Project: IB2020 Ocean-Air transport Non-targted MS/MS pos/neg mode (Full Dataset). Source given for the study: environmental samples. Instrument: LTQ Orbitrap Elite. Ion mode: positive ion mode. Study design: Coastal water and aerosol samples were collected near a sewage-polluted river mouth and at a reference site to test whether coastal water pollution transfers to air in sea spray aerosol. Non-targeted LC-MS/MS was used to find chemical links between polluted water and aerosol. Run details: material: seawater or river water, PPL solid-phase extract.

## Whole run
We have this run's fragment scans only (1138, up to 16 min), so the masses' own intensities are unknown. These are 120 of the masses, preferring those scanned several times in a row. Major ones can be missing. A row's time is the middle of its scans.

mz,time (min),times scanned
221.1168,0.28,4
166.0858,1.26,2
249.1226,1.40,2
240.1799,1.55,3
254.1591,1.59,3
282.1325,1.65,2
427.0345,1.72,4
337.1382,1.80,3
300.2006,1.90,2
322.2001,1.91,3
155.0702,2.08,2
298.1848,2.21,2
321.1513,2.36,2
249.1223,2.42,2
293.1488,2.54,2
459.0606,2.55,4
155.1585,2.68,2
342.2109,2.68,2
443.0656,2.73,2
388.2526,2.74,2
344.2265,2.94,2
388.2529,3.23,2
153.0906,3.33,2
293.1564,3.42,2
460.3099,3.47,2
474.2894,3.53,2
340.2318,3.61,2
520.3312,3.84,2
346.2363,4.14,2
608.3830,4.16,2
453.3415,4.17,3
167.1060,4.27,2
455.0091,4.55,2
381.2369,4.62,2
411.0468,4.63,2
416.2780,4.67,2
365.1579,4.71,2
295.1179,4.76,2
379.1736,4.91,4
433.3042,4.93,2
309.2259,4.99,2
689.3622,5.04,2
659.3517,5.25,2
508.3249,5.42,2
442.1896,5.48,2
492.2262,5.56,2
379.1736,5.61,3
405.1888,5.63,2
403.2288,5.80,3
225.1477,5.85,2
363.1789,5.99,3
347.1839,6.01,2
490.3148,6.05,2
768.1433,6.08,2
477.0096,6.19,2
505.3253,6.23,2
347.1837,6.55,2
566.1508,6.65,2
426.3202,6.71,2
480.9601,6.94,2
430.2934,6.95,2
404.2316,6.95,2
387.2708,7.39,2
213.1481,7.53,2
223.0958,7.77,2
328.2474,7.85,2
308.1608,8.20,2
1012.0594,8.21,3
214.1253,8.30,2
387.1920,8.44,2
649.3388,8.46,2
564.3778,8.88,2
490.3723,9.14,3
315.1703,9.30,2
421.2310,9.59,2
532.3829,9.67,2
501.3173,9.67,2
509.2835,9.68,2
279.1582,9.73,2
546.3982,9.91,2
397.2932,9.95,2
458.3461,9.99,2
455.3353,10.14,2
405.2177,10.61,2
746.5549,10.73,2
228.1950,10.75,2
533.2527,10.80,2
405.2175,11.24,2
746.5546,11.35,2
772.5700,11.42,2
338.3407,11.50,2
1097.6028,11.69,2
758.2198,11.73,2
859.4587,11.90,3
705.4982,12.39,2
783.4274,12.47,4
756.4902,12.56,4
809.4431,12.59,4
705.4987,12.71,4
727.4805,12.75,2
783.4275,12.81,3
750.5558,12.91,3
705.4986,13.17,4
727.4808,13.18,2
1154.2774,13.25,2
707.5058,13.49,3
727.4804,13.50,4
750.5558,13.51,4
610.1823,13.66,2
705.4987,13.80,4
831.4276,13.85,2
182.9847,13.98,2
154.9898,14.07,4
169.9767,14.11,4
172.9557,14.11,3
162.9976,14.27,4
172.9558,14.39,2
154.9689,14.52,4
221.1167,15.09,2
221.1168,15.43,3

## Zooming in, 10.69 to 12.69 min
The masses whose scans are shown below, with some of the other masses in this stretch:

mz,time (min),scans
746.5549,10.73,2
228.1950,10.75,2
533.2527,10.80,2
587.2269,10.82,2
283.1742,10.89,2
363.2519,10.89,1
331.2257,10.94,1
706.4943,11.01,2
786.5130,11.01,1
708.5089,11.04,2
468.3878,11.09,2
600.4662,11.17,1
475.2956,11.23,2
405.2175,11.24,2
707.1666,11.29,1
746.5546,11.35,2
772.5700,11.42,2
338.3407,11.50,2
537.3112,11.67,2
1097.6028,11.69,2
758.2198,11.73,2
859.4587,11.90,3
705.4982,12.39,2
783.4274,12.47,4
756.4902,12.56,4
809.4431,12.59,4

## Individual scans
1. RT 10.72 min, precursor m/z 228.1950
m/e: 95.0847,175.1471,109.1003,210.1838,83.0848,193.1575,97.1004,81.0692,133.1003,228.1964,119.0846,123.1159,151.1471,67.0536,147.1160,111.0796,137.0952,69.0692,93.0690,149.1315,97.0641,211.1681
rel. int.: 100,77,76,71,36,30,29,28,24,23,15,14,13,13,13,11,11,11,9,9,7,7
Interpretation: Ion formula C13H26NO2+; adduct and structure open. Estimated probability 1.00.
Peaks: m/z 228.1964 C13H26NO2+ precursor | m/z 211.1681 C13H23O2+ loss of NH3 | m/z 210.1838 C13H24NO+ loss of H2O | m/z 193.1575 C13H21O+ loss of H2O + NH3 | m/z 175.1471 C13H19+ loss of 2 H2O + NH3 | m/z 151.1471 C11H19+ loss of C2H7NO2 | m/z 149.1315 C11H17+ | m/z 147.1160 C11H15+ | m/z 133.1003 C10H13+ | m/z 123.1159 C9H15+ | m/z 119.0846 C9H11+ | m/z 111.0796 C7H11O+ | m/z 109.1003 C8H13+ | m/z 97.1004 C7H13+ | m/z 97.0641 C6H9O+ | m/z 95.0847 C7H11+ | m/z 93.0690 C7H9+ | m/z 83.0848 C6H11+ | m/z 81.0692 C6H9+ | m/z 69.0692 C5H9+ | m/z 67.0536 C5H7+

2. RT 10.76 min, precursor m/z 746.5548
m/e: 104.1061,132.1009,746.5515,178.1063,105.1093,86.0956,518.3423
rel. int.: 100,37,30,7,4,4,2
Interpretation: C44H76NO8+; most likely C44H75NO8 as [M+H]+. No structure assigned. Estimated probability 1.00.
Peaks: m/z 746.5515 C44H76NO8+ precursor | m/z 178.1063 C7H16NO4+ | m/z 132.1009 C6H14NO2+ | m/z 104.1061 C5H14NO+

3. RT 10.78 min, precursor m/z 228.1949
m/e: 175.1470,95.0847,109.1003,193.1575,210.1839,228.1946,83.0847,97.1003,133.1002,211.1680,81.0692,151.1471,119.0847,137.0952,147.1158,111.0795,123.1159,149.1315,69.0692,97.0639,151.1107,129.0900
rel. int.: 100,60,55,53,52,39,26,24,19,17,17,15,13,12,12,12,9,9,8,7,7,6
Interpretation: Ion formula C13H26NO2+; adduct and structure open. Estimated probability 1.00.
Peaks: m/z 228.1946 C13H26NO2+ precursor | m/z 211.1680 C13H23O2+ loss of NH3 | m/z 210.1839 C13H24NO+ loss of H2O | m/z 193.1575 C13H21O+ loss of H2O + NH3 | m/z 175.1470 C13H19+ loss of 2 H2O + NH3 | m/z 151.1471 C11H19+ loss of C2H7NO2 | m/z 151.1107 C10H15O+ | m/z 149.1315 C11H17+ | m/z 147.1158 C11H15+ | m/z 133.1002 C10H13+ | m/z 129.0900 C7H13O2+ loss of C6H13N | m/z 123.1159 C9H15+ | m/z 119.0847 C9H11+ | m/z 111.0795 C7H11O+ | m/z 109.1003 C8H13+ | m/z 97.1003 C7H13+ | m/z 97.0639 C6H9O+ | m/z 95.0847 C7H11+ | m/z 83.0847 C6H11+ | m/z 81.0692 C6H9+ | m/z 69.0692 C5H9+

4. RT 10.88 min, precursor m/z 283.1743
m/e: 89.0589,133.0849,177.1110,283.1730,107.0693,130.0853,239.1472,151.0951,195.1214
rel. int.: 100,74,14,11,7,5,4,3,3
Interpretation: Neutral formula C12H26O7 ([M+H]+); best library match Hexaethylene glycol, SMILES C(COCCOCCO)OCCOCCOCCO.
Peaks: m/z 283.1730 C12H27O7+ precursor | m/z 239.1472 C10H23O6+ loss of C2H4O | m/z 195.1214 C8H19O5+ (piece *OCCOCCOCCOCCO) | m/z 177.1110 C8H17O4+ (piece *CCOCCOCCOCCO) | m/z 151.0951 C6H15O4+ (piece *OCCOCCOCCO) | m/z 133.0849 C6H13O3+ (piece *CCOCCOCCO) | m/z 89.0589 C4H9O2+ (piece *CCOCCO)

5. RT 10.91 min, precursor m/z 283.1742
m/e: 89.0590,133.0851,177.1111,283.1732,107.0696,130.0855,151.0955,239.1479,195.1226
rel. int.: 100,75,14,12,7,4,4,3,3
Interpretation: [M+H]+ of Hexaethylene glycol (C12H26O7); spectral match. OCCOCCOCCOCCOCCOCCO.
Peaks: m/z 283.1732 C12H27O7+ precursor | m/z 239.1479 C10H23O6+ loss of C2H4O | m/z 177.1111 C8H17O4+ (piece *CCOCCOCCOCCO) | m/z 151.0955 C6H15O4+ (piece *OCCOCCOCCO) | m/z 133.0851 C6H13O3+ (piece *CCOCCOCCO) | m/z 89.0590 C4H9O2+ (piece *CCOCCO)

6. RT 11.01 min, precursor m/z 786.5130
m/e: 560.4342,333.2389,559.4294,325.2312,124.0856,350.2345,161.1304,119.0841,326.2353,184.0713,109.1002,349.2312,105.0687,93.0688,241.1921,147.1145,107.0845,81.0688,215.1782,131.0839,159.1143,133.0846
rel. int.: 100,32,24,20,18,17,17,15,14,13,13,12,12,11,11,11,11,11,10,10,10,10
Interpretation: Ion formula probably C45H72NO10+. Estimated probability 0.59.
Peaks: m/z 560.4342 C42H56+• | m/z 215.1782 C16H23+ | m/z 161.1304 C12H17+ | m/z 131.0839 C10H11+ | m/z 119.0841 C9H11+ | m/z 109.1002 C8H13+ | m/z 107.0845 C8H11+ | m/z 105.0687 C8H9+ | m/z 93.0688 C7H9+ | m/z 81.0688 C6H9+

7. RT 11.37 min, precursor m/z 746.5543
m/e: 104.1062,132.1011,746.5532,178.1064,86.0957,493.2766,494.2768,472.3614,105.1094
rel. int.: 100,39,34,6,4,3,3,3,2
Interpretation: C44H76NO8+; most likely C44H75NO8 as [M+H]+. No structure assigned. Estimated probability 1.00.
Peaks: m/z 746.5532 C44H76NO8+ precursor | m/z 178.1064 C7H16NO4+ | m/z 132.1011 C6H14NO2+ | m/z 104.1062 C5H14NO+ | m/z 86.0957 C5H12N+

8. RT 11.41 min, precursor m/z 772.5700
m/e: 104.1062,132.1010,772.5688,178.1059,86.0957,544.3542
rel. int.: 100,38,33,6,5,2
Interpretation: [M+H]+ of DGCC 36:6, C46H77NO8; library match, given at the level the spectrum supports.
Peaks: m/z 772.5688 C46H78NO8+ precursor | m/z 178.1059 C7H16NO4+ | m/z 132.1010 C6H14NO2+ | m/z 104.1062 C5H14NO+

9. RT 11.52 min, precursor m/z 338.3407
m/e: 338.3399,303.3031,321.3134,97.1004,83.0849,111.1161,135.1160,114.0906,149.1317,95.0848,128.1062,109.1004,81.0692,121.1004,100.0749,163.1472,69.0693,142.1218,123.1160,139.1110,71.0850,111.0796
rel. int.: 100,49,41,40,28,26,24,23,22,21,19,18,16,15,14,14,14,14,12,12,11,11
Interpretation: [M+H]+ of FA 22:1 amide, C22H43NO; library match, given at the level the spectrum supports.
Peaks: m/z 338.3399 C22H44NO+ precursor | m/z 321.3134 C22H41O+ loss of NH3 | m/z 303.3031 C22H39+ loss of H2O + NH3 | m/z 163.1472 C12H19+ | m/z 149.1317 C11H17+ | m/z 142.1218 C8H16NO+ | m/z 139.1110 C9H15O+ | m/z 135.1160 C10H15+ | m/z 128.1062 C7H14NO+ | m/z 123.1160 C9H15+ | m/z 121.1004 C9H13+ | m/z 114.0906 C6H12NO+ | m/z 111.1161 C8H15+ | m/z 111.0796 C7H11O+ | m/z 109.1004 C8H13+ | m/z 100.0749 C5H10NO+ | m/z 97.1004 C7H13+ | m/z 95.0848 C7H11+ | m/z 83.0849 C6H11+ | m/z 81.0692 C6H9+

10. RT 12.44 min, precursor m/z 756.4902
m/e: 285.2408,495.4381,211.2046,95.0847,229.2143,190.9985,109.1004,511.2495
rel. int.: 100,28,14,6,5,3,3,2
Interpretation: SQDG 14:0_14:0, C37H70O12S, [M+NH4]+; sulfoquinovosyldiacylglycerol by its class-specific fragments. The spectrum gives chain length, not branching or attachment site.
Peaks: m/z 495.4381 C31H59O4+ | m/z 285.2408 C17H33O3+ | m/z 229.2143 C14H29O2+ | m/z 211.2046 C14H27O+ | m/z 95.0847 C7H11+

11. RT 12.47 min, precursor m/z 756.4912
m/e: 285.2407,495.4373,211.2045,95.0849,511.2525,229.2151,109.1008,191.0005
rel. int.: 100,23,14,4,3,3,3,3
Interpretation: Fragments are those of a sulfoquinovosyldiacylglycerol. Mass fits SQDG 14:0_14:0, C37H70O12S, as [M+NH4]+.
Peaks: m/z 495.4373 C31H59O4+ | m/z 285.2407 C17H33O3+ | m/z 211.2045 C14H27O+

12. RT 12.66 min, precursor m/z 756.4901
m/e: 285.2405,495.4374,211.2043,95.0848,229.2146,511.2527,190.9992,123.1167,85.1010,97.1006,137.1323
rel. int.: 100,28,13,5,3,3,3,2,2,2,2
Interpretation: SQDG 14:0_14:0, C37H70O12S, [M+NH4]+; sulfoquinovosyldiacylglycerol by its class-specific fragments.
Peaks: m/z 495.4374 C31H59O4+ | m/z 285.2405 C17H33O3+ | m/z 211.2043 C14H27O+ | m/z 95.0848 C7H11+

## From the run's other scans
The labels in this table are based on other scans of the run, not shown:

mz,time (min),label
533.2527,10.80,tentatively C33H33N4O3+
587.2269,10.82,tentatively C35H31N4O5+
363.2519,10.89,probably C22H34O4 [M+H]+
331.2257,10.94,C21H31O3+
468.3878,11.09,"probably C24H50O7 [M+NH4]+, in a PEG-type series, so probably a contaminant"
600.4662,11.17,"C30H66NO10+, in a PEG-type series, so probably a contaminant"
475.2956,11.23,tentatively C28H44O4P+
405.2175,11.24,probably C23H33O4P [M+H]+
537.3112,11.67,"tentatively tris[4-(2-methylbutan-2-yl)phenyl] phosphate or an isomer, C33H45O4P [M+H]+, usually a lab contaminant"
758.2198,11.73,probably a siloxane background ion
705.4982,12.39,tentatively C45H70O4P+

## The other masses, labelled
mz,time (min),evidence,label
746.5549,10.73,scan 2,probably C44H75NO8 [M+H]+
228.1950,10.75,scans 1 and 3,C13H26NO2+
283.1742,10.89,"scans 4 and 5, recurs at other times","putatively Hexaethylene glycol, C12H26O7 [M+H]+, usually a lab contaminant (perhaps background, or a peak's tail)"
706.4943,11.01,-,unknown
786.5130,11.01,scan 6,tentatively C45H72NO10+
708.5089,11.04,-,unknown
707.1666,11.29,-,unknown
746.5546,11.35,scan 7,probably C44H75NO8 [M+H]+
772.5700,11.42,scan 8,"putatively DGCC 36:6, C46H77NO8 [M+H]+"
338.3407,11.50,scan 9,"putatively FA 22:1 amide, C22H43NO [M+H]+, usually a lab contaminant"
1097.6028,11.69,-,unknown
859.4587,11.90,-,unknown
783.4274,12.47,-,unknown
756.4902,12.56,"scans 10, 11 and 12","SQDG 14:0_14:0, C37H70O12S [M+NH4]+"
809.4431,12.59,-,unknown